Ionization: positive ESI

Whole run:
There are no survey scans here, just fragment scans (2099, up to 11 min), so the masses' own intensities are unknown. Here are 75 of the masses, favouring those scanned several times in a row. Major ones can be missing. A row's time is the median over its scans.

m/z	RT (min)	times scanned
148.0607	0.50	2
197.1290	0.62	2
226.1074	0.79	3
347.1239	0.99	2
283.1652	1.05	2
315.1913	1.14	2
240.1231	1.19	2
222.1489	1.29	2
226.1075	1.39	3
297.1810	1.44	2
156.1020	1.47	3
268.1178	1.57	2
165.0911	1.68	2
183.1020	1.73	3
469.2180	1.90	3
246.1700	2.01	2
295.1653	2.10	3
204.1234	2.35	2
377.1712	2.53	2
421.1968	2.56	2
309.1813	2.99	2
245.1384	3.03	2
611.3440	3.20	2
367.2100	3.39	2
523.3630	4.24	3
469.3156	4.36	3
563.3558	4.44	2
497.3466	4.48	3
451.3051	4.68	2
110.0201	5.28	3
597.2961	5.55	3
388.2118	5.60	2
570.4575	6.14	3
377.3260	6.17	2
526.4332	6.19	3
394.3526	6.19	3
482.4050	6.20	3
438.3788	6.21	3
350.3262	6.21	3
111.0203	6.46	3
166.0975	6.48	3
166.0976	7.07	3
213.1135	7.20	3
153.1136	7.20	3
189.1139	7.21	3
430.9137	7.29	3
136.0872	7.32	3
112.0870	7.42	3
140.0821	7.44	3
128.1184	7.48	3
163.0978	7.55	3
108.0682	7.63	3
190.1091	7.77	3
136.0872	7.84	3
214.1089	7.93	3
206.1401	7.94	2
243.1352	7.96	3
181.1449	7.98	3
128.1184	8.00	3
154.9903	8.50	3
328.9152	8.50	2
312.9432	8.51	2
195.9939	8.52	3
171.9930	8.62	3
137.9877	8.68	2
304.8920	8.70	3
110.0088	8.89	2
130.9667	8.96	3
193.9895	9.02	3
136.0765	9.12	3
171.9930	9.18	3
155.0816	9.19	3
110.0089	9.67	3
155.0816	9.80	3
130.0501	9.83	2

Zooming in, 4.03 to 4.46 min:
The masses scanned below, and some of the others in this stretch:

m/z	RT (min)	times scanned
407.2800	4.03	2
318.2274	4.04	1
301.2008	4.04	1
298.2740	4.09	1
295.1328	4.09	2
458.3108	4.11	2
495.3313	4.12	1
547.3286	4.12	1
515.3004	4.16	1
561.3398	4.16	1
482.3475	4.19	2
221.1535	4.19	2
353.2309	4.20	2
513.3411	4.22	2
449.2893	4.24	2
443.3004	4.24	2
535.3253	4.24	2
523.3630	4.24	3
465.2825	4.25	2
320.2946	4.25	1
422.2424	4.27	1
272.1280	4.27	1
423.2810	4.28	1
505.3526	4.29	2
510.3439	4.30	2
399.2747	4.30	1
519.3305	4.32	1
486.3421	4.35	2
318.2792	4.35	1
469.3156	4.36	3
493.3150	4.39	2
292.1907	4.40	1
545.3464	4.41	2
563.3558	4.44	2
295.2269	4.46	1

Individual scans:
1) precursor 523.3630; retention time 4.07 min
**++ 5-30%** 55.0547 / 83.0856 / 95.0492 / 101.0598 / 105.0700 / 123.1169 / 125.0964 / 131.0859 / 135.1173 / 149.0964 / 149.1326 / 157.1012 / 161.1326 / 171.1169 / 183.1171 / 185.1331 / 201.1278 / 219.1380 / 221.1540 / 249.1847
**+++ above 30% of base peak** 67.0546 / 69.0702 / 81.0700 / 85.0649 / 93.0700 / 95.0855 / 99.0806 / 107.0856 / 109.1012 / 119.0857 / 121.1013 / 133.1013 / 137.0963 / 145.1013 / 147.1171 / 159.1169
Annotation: C30H51O7+ fits the precursor's mass; [M+H]+ of C30H50O7. Structure not assigned.
Peak formulas, by exact mass: 55.0547: C4H7+ | 67.0546: C5H7+ | 69.0702: C5H9+ | 81.0700: C6H9+ | 83.0856: C6H11+ | 85.0649: C5H9O+ | 93.0700: C7H9+ | 95.0492: C6H7O+ | 95.0855: C7H11+ | 99.0806: C6H11O+ | 101.0598: C5H9O2+ | 105.0700: C8H9+ | 107.0856: C8H11+ | 109.1012: C8H13+ | 119.0857: C9H11+ | 121.1013: C9H13+ | 123.1169: C9H15+ | 125.0964: C8H13O+ | 131.0859: C10H11+ | 133.1013: C10H13+ | 135.1173: C10H15+ | 137.0963: C9H13O+ | 145.1013: C11H13+ | 147.1171: C11H15+ | 149.0964: C10H13O+ | 149.1326: C11H17+ | 157.1012: C12H13+ | 159.1169: C12H15+ | 161.1326: C12H17+ | 171.1169: C13H15+ | 183.1171: C14H15+ | 185.1331: C14H17+ | 201.1278: C14H17O+ | 219.1380: C14H19O2+ | 221.1540: C14H21O2+ | 249.1847: C16H25O2+

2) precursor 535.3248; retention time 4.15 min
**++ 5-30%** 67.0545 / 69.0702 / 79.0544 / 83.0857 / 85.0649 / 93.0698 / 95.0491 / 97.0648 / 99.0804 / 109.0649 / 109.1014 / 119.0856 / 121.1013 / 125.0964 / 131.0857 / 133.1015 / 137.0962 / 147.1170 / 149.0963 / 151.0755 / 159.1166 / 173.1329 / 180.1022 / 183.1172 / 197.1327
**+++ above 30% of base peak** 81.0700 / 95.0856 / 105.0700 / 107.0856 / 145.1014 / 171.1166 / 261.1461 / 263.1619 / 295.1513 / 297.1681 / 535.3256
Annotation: Low-mass fragments fit 173.1329 C13H17+, 171.1166 C13H15+, 159.1166 C12H15+, 149.0963 C10H13O+, 147.1170 C11H15+, 145.1014 C11H13+, 137.0962 C9H13O+, 133.1015 C10H13+, 131.0857 C10H11+, 125.0964 C8H13O+, 121.1013 C9H13+, 119.0856 C9H11+, 109.1014 C8H13+, 109.0649 C7H9O+, 107.0856 C8H11+, 105.0700 C8H9+, 99.0804 C6H11O+, 97.0648 C6H9O+, 95.0856 C7H11+, 95.0491 C6H7O+, 93.0698 C7H9+, 85.0649 C5H9O+, 83.0857 C6H11+, 81.0700 C6H9+, 79.0544 C6H7+, 69.0702 C5H9+, 67.0545 C5H7+. Formula candidates: C28H48NaO8+ 0.11.

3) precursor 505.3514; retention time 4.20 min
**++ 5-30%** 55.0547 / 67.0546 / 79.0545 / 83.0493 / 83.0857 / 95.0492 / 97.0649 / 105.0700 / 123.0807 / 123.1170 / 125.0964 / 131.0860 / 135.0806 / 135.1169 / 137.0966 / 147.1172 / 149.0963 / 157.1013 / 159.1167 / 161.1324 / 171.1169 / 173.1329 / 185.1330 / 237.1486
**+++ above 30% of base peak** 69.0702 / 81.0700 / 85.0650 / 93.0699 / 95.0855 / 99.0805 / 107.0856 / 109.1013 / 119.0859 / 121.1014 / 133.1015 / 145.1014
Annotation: Comes out with scan 1, and the two masses fit one molecule, C30H50O7, as [M+H]+ there and [M+H-H2O]+ here. The ion is then C30H49O6+.
Peak formulas, by exact mass: 55.0547: C4H7+ | 67.0546: C5H7+ | 69.0702: C5H9+ | 79.0545: C6H7+ | 81.0700: C6H9+ | 83.0493: C5H7O+ | 83.0857: C6H11+ | 85.0650: C5H9O+ | 93.0699: C7H9+ | 95.0492: C6H7O+ | 95.0855: C7H11+ | 97.0649: C6H9O+ | 99.0805: C6H11O+ | 105.0700: C8H9+ | 107.0856: C8H11+ | 109.1013: C8H13+ | 119.0859: C9H11+ | 121.1014: C9H13+ | 123.0807: C8H11O+ | 123.1170: C9H15+ | 125.0964: C8H13O+ | 131.0860: C10H11+ | 133.1015: C10H13+ | 135.0806: C9H11O+ | 135.1169: C10H15+ | 137.0966: C9H13O+ | 145.1014: C11H13+ | 147.1172: C11H15+ | 149.0963: C10H13O+ | 157.1013: C12H13+ | 159.1167: C12H15+ | 161.1324: C12H17+ | 171.1169: C13H15+ | 173.1329: C13H17+ | 185.1330: C14H17+ | 237.1486: C14H21O3+

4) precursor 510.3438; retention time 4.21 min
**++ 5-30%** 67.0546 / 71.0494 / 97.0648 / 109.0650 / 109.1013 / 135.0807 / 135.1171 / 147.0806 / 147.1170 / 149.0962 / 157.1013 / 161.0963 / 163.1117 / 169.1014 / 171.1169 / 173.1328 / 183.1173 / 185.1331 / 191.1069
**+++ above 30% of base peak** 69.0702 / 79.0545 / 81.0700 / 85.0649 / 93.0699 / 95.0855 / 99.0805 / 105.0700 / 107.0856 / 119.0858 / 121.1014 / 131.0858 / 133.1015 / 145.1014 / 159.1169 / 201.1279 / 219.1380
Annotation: Likely formula C28H44O7 ([M+NH4]+, ion C28H48NO7+). (p = 0.95).
Peak formulas, by exact mass: 67.0546: C5H7+ | 69.0702: C5H9+ | 71.0494: C4H7O+ | 79.0545: C6H7+ | 81.0700: C6H9+ | 85.0649: C5H9O+ | 93.0699: C7H9+ | 95.0855: C7H11+ | 97.0648: C6H9O+ | 99.0805: C6H11O+ | 105.0700: C8H9+ | 107.0856: C8H11+ | 109.0650: C7H9O+ | 109.1013: C8H13+ | 119.0858: C9H11+ | 121.1014: C9H13+ | 131.0858: C10H11+ | 133.1015: C10H13+ | 135.0807: C9H11O+ | 135.1171: C10H15+ | 145.1014: C11H13+ | 147.0806: C10H11O+ | 147.1170: C11H15+ | 149.0962: C10H13O+ | 157.1013: C12H13+ | 159.1169: C12H15+ | 161.0963: C11H13O+ | 163.1117: C11H15O+ | 169.1014: C13H13+ | 171.1169: C13H15+ | 173.1328: C13H17+ | 183.1173: C14H15+ | 185.1331: C14H17+ | 191.1069: C12H15O2+ | 201.1279: C14H17O+ | 219.1380: C14H19O2+

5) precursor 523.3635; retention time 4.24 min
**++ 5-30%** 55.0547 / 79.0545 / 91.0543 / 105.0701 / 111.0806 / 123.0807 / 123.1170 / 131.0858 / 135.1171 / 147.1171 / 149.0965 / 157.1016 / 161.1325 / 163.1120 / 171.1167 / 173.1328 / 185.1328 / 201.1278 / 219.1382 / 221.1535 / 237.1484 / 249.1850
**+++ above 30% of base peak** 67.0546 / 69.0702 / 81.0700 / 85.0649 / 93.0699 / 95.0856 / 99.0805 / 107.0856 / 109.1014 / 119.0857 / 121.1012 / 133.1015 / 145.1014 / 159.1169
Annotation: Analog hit: 2alpha,3beta,12alpha,21,24(R),25-Hexahydroxylanost-8-ene | CC(C)(O)C(O)CCC(CO)C1CCC2(C)C3=C(CC(O)C12C)C1(C)CC(O)C(O)C(C)(C)C1CC3 | [M+H]+ | delta +13.9793 | +O -H2. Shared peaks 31, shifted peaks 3. Likely C30H50O7, observed as [M+H]+. The scaffold is a hypothesis.
Peak formulas, by exact mass: 55.0547: C4H7+ | 67.0546: C5H7+ | 69.0702: C5H9+ | 79.0545: C6H7+ | 81.0700: C6H9+ | 85.0649: C5H9O+ | 91.0543: C7H7+ | 93.0699: C7H9+ | 95.0856: C7H11+ | 105.0701: C8H9+ | 107.0856: C8H11+ | 109.1014: C8H13+ | 111.0806: C7H11O+ | 119.0857: C9H11+ | 121.1012: C9H13+ | 123.0807: C8H11O+ | 123.1170: C9H15+ | 131.0858: C10H11+ | 133.1015: C10H13+ | 135.1171: C10H15+ | 145.1014: C11H13+ | 147.1171: C11H15+ | 149.0965: C10H13O+ | 157.1016: C12H13+ | 159.1169: C12H15+ | 161.1325: C12H17+ | 163.1120: C11H15O+ | 171.1167: C13H15+ | 173.1328: C13H17+ | 185.1328: C14H17+ | 201.1278: C14H17O+

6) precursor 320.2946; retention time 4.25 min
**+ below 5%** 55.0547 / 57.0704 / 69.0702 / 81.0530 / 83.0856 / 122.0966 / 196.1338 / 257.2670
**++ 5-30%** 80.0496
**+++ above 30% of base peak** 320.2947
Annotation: Likely formula C21H38NO ([M]+, ion C21H38NO+). (p = 0.83). Likely class: Pyridines and derivatives.
Peak formulas, by exact mass: 55.0547: C4H7+ | 57.0704: C4H9+ | 69.0702: C5H9+ | 80.0496: C5H6N+ | 83.0856: C6H11+ | 122.0966: C8H12N+ | 320.2947: C21H38NO+ precursor
Structure candidates for C21H38NO [M]+, most likely first: 16-pyridin-1-ium-1-ylhexadecan-1-ol, OCCCCCCCCCCCCCCCC[n+]1ccccc1: 16% | something else: 84%

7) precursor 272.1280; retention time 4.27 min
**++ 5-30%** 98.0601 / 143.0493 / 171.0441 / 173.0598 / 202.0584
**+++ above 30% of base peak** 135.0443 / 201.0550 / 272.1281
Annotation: Tentative: Piperyline (C16H17NO3, [M+H]+), O=C(C=CC=Cc1ccc2c(c1)OCO2)N1CCCC1, or a close isomer. Belongs to Organoheterocyclic compounds > Benzodioxoles.
Peak formulas, by exact mass: 98.0601: C5H8NO+ | 135.0443: C8H7O2+ | 143.0493: C10H7O+ | 171.0441: C11H7O2+ | 173.0598: C11H9O2+ | 201.0550: C12H9O3+ | 272.1281: C16H18NO3+ precursor

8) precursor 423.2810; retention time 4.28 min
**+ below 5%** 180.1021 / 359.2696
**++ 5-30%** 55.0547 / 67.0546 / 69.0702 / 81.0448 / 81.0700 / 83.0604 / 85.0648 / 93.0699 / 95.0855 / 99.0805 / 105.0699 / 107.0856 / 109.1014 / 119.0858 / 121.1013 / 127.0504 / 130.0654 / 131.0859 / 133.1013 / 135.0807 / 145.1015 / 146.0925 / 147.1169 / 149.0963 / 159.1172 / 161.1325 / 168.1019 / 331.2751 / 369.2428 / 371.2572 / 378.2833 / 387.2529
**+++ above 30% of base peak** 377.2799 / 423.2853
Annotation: Low-mass fragments fit 161.1325 C12H17+, 159.1172 C12H15+, 149.0963 C10H13O+, 147.1169 C11H15+, 146.0925 C5H12N3O2+, 145.1015 C11H13+, 135.0807 C9H11O+, 133.1013 C10H13+, 131.0859 C10H11+, 130.0654 C9H8N+, 127.0504 C5H7N2O2+, 121.1013 C9H13+, 119.0858 C9H11+, 109.1014 C8H13+, 107.0856 C8H11+, 105.0699 C8H9+, 99.0805 C6H11O+, 95.0855 C7H11+, 93.0699 C7H9+, 85.0648 C5H9O+, 83.0604 C4H7N2+, 81.0700 C6H9+, 81.0448 C4H5N2+, 69.0702 C5H9+, 67.0546 C5H7+, 55.0547 C4H7+. Possible markers: 130.0654 (indole methylene).

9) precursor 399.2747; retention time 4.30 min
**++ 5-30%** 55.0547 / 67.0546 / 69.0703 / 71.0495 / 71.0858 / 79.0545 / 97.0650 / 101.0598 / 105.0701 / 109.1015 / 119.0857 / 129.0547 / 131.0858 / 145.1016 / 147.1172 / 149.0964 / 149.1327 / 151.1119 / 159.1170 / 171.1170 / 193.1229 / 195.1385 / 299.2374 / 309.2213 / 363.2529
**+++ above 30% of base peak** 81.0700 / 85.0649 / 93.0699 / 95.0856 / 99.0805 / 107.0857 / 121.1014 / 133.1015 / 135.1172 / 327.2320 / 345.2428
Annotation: Likely formula C22H38O6 ([M+H]+, ion C22H39O6+). (p = 0.84).
Peak formulas, by exact mass: 55.0547: C4H7+ | 67.0546: C5H7+ | 69.0703: C5H9+ | 71.0495: C4H7O+ | 71.0858: C5H11+ | 79.0545: C6H7+ | 81.0700: C6H9+ | 85.0649: C5H9O+ | 93.0699: C7H9+ | 95.0856: C7H11+ | 97.0650: C6H9O+ | 99.0805: C6H11O+ | 101.0598: C5H9O2+ | 105.0701: C8H9+ | 107.0857: C8H11+ | 109.1015: C8H13+ | 119.0857: C9H11+ | 121.1014: C9H13+ | 129.0547: C6H9O3+ | 131.0858: C10H11+ | 133.1015: C10H13+ | 135.1172: C10H15+ | 145.1016: C11H13+ | 147.1172: C11H15+ | 149.0964: C10H13O+ | 149.1327: C11H17+ | 151.1119: C10H15O+ | 159.1170: C12H15+ | 171.1170: C13H15+ | 193.1229: C12H17O2+ | 195.1385: C12H19O2+ | 299.2374: C21H31O+ | 309.2213: C22H29O+ | 327.2320: C22H31O2+ | 345.2428: C22H33O3+ | 363.2529: C22H35O4+

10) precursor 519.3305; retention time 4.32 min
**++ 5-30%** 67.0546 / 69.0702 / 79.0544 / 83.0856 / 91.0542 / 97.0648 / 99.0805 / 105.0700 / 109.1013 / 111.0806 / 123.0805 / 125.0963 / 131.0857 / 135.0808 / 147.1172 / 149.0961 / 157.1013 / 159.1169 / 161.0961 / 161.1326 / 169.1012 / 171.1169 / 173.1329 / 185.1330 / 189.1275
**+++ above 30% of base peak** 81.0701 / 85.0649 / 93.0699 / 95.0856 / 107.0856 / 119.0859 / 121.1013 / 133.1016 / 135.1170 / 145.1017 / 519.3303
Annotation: Best ion formula, uncertain: C30H47O7+. (p = 0.86).
Peak formulas, by exact mass: 67.0546: C5H7+ | 69.0702: C5H9+ | 79.0544: C6H7+ | 81.0701: C6H9+ | 83.0856: C6H11+ | 85.0649: C5H9O+ | 91.0542: C7H7+ | 93.0699: C7H9+ | 95.0856: C7H11+ | 97.0648: C6H9O+ | 99.0805: C6H11O+ | 105.0700: C8H9+ | 107.0856: C8H11+ | 109.1013: C8H13+ | 111.0806: C7H11O+ | 119.0859: C9H11+ | 121.1013: C9H13+ | 123.0805: C8H11O+ | 125.0963: C8H13O+ | 131.0857: C10H11+ | 133.1016: C10H13+ | 135.0808: C9H11O+ | 135.1170: C10H15+ | 145.1017: C11H13+ | 147.1172: C11H15+ | 149.0961: C10H13O+ | 157.1013: C12H13+ | 159.1169: C12H15+ | 161.0961: C11H13O+ | 161.1326: C12H17+ | 169.1012: C13H13+ | 171.1169: C13H15+ | 173.1329: C13H17+ | 185.1330: C14H17+ | 189.1275: C13H17O+ | 519.3303: C30H47O7+ precursor

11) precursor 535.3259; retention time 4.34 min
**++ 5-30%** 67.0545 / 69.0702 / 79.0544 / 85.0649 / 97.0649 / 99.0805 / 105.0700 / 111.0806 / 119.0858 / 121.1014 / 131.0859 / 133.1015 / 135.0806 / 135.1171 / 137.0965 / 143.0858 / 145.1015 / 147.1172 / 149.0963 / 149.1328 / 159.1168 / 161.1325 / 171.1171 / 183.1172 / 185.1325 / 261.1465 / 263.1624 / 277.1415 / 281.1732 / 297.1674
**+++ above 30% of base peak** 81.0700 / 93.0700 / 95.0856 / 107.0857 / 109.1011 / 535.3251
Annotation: Low-mass fragments fit 171.1171 C13H15+, 161.1325 C12H17+, 159.1168 C12H15+, 149.1328 C11H17+, 149.0963 C10H13O+, 147.1172 C11H15+, 145.1015 C11H13+, 143.0858 C11H11+, 137.0965 C9H13O+, 135.1171 C10H15+, 135.0806 C9H11O+, 133.1015 C10H13+, 131.0859 C10H11+, 121.1014 C9H13+, 119.0858 C9H11+, 111.0806 C7H11O+, 109.1011 C8H13+, 107.0857 C8H11+, 105.0700 C8H9+, 99.0805 C6H11O+, 97.0649 C6H9O+, 95.0856 C7H11+, 93.0700 C7H9+, 85.0649 C5H9O+, 81.0700 C6H9+, 79.0544 C6H7+, 69.0702 C5H9+, 67.0545 C5H7+. Formula candidates: C28H48NaO8+ 0.09. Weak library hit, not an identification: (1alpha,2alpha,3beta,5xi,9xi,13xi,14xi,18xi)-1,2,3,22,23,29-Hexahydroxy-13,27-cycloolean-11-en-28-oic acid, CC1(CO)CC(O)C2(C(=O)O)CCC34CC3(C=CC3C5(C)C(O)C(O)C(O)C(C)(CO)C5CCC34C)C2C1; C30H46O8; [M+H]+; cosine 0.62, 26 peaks.

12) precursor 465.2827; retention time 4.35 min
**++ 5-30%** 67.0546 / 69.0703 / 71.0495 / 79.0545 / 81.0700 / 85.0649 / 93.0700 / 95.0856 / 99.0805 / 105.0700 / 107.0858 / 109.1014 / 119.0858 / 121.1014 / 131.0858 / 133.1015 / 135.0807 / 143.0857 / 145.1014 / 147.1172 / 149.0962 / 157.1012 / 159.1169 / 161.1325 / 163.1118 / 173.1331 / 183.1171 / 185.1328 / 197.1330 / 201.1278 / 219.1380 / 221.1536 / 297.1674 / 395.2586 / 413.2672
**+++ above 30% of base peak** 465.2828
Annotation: Best formula C26H40O7 as [M+H]+; not identified further.
Peak formulas, by exact mass: 67.0546: C5H7+ | 69.0703: C5H9+ | 71.0495: C4H7O+ | 79.0545: C6H7+ | 81.0700: C6H9+ | 85.0649: C5H9O+ | 93.0700: C7H9+ | 95.0856: C7H11+ | 99.0805: C6H11O+ | 105.0700: C8H9+ | 107.0858: C8H11+ | 109.1014: C8H13+ | 119.0858: C9H11+ | 121.1014: C9H13+ | 131.0858: C10H11+ | 133.1015: C10H13+ | 135.0807: C9H11O+ | 143.0857: C11H11+ | 145.1014: C11H13+ | 147.1172: C11H15+ | 149.0962: C10H13O+ | 157.1012: C12H13+ | 159.1169: C12H15+ | 161.1325: C12H17+ | 163.1118: C11H15O+ | 173.1331: C13H17+ | 183.1171: C14H15+ | 185.1328: C14H17+ | 197.1330: C15H17+ | 201.1278: C14H17O+ | 219.1380: C14H19O2+ | 221.1536: C14H21O2+ | 465.2828: C26H41O7+ precursor

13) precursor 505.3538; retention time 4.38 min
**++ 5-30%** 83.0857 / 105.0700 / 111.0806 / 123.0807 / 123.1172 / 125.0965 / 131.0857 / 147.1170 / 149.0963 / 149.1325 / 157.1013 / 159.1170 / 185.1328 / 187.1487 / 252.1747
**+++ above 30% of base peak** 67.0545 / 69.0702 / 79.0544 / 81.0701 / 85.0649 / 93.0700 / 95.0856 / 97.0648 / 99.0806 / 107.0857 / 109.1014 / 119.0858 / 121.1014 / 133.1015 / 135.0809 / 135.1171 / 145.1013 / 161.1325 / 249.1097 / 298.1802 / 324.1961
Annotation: This mass peaks at the same time as that of scan 1, and the two masses fit one molecule, C30H50O7, as [M+H]+ there and [M+H-H2O]+ here. That would make the ion C30H49O6+.
Peak formulas, by exact mass: 67.0545: C5H7+ | 69.0702: C5H9+ | 79.0544: C6H7+ | 81.0701: C6H9+ | 83.0857: C6H11+ | 85.0649: C5H9O+ | 93.0700: C7H9+ | 95.0856: C7H11+ | 97.0648: C6H9O+ | 99.0806: C6H11O+ | 105.0700: C8H9+ | 107.0857: C8H11+ | 109.1014: C8H13+ | 111.0806: C7H11O+ | 119.0858: C9H11+ | 121.1014: C9H13+ | 123.0807: C8H11O+ | 123.1172: C9H15+ | 125.0965: C8H13O+ | 131.0857: C10H11+ | 133.1015: C10H13+ | 135.0809: C9H11O+ | 135.1171: C10H15+ | 145.1013: C11H13+ | 147.1170: C11H15+ | 149.0963: C10H13O+ | 149.1325: C11H17+ | 157.1013: C12H13+ | 159.1170: C12H15+ | 161.1325: C12H17+ | 185.1328: C14H17+ | 187.1487: C14H19+

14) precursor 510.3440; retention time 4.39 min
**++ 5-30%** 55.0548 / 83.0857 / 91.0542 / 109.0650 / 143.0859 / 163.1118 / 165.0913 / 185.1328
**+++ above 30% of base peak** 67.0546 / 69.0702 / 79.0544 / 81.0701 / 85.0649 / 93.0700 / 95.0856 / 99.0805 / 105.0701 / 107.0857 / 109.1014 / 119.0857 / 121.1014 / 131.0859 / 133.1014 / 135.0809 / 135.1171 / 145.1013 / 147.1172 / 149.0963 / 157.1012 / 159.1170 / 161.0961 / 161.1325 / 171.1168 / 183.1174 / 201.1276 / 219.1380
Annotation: Likely formula C28H44O7 ([M+NH4]+, ion C28H48NO7+). (p = 0.95).
Peak formulas, by exact mass: 55.0548: C4H7+ | 67.0546: C5H7+ | 69.0702: C5H9+ | 79.0544: C6H7+ | 81.0701: C6H9+ | 83.0857: C6H11+ | 85.0649: C5H9O+ | 91.0542: C7H7+ | 93.0700: C7H9+ | 95.0856: C7H11+ | 99.0805: C6H11O+ | 105.0701: C8H9+ | 107.0857: C8H11+ | 109.0650: C7H9O+ | 109.1014: C8H13+ | 119.0857: C9H11+ | 121.1014: C9H13+ | 131.0859: C10H11+ | 133.1014: C10H13+ | 135.0809: C9H11O+ | 135.1171: C10H15+ | 143.0859: C11H11+ | 145.1013: C11H13+ | 147.1172: C11H15+ | 149.0963: C10H13O+ | 157.1012: C12H13+ | 159.1170: C12H15+ | 161.0961: C11H13O+ | 161.1325: C12H17+ | 163.1118: C11H15O+ | 165.0913: C10H13O2+ | 171.1168: C13H15+ | 183.1174: C14H15+ | 185.1328: C14H17+ | 201.1276: C14H17O+ | 219.1380: C14H19O2+

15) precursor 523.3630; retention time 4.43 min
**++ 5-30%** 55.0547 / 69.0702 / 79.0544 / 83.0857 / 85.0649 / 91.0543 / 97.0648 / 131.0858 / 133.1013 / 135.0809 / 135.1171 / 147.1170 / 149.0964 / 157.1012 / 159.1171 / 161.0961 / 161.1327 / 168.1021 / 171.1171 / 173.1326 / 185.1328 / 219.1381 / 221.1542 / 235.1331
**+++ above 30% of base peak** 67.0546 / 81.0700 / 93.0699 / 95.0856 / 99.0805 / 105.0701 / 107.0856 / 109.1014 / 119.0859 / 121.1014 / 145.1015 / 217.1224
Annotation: Best ion formula, uncertain: C30H51O7+. This ion alone may not settle the call. (p = 0.86).
Peak formulas, by exact mass: 55.0547: C4H7+ | 67.0546: C5H7+ | 69.0702: C5H9+ | 79.0544: C6H7+ | 81.0700: C6H9+ | 83.0857: C6H11+ | 85.0649: C5H9O+ | 91.0543: C7H7+ | 93.0699: C7H9+ | 95.0856: C7H11+ | 97.0648: C6H9O+ | 99.0805: C6H11O+ | 105.0701: C8H9+ | 107.0856: C8H11+ | 109.1014: C8H13+ | 119.0859: C9H11+ | 121.1014: C9H13+ | 131.0858: C10H11+ | 133.1013: C10H13+ | 135.0809: C9H11O+ | 135.1171: C10H15+ | 145.1015: C11H13+ | 147.1170: C11H15+ | 149.0964: C10H13O+ | 157.1012: C12H13+ | 159.1171: C12H15+ | 161.0961: C11H13O+ | 161.1327: C12H17+ | 171.1171: C13H15+ | 173.1326: C13H17+ | 185.1328: C14H17+ | 217.1224: C14H17O2+ | 219.1381: C14H19O2+ | 221.1542: C14H21O2+ | 235.1331: C14H19O3+

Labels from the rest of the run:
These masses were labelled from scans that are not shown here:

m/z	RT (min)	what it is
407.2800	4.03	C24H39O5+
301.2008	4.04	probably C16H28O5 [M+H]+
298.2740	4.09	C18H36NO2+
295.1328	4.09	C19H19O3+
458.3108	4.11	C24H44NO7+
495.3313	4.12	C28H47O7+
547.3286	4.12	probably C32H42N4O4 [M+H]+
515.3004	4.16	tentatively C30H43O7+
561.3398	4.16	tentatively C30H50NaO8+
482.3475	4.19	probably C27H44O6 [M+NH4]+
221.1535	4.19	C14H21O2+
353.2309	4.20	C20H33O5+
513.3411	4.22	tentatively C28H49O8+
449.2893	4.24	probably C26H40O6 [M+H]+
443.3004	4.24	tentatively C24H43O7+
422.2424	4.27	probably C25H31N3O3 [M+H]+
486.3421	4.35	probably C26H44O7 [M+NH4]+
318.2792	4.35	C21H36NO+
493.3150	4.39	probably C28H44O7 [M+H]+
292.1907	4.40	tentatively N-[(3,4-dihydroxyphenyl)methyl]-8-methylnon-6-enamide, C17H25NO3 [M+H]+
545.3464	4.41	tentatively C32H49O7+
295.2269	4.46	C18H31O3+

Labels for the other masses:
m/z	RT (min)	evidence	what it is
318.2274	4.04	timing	probably [M+NH4]+ of the molecule that gives 301.2008 (C16H28O5)
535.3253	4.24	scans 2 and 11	not assigned
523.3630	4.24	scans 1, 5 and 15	probably C30H50O7 [M+H]+
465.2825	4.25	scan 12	probably C26H40O7 [M+H]+
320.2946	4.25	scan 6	probably C21H38NO [M]+
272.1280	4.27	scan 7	tentatively Piperyline or an isomer, C16H17NO3 [M+H]+
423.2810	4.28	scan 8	not assigned
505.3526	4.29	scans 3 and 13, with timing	probably [M+H-H2O]+ of the molecule that gives 523.3630 (C30H50O7)
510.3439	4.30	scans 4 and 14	probably C28H44O7 [M+NH4]+
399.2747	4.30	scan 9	probably C22H38O6 [M+H]+
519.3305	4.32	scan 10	tentatively C30H47O7+
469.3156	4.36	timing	probably [M+H]+ of the molecule that gives 486.3421 (C26H44O7)
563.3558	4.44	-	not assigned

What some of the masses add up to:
- At 4.04 min, 2 masses probably come from one molecule, C16H28O5: 301.2008 [M+H]+ and 318.2274 [M+NH4]+.
- At 4.24 min, 2 masses probably come from one molecule, C30H50O7: 523.3630 [M+H]+ and 505.3526 [M+H-H2O]+.
- At 4.35 min, 2 masses probably come from one molecule, C26H44O7: 486.3421 [M+NH4]+ and 469.3156 [M+H]+.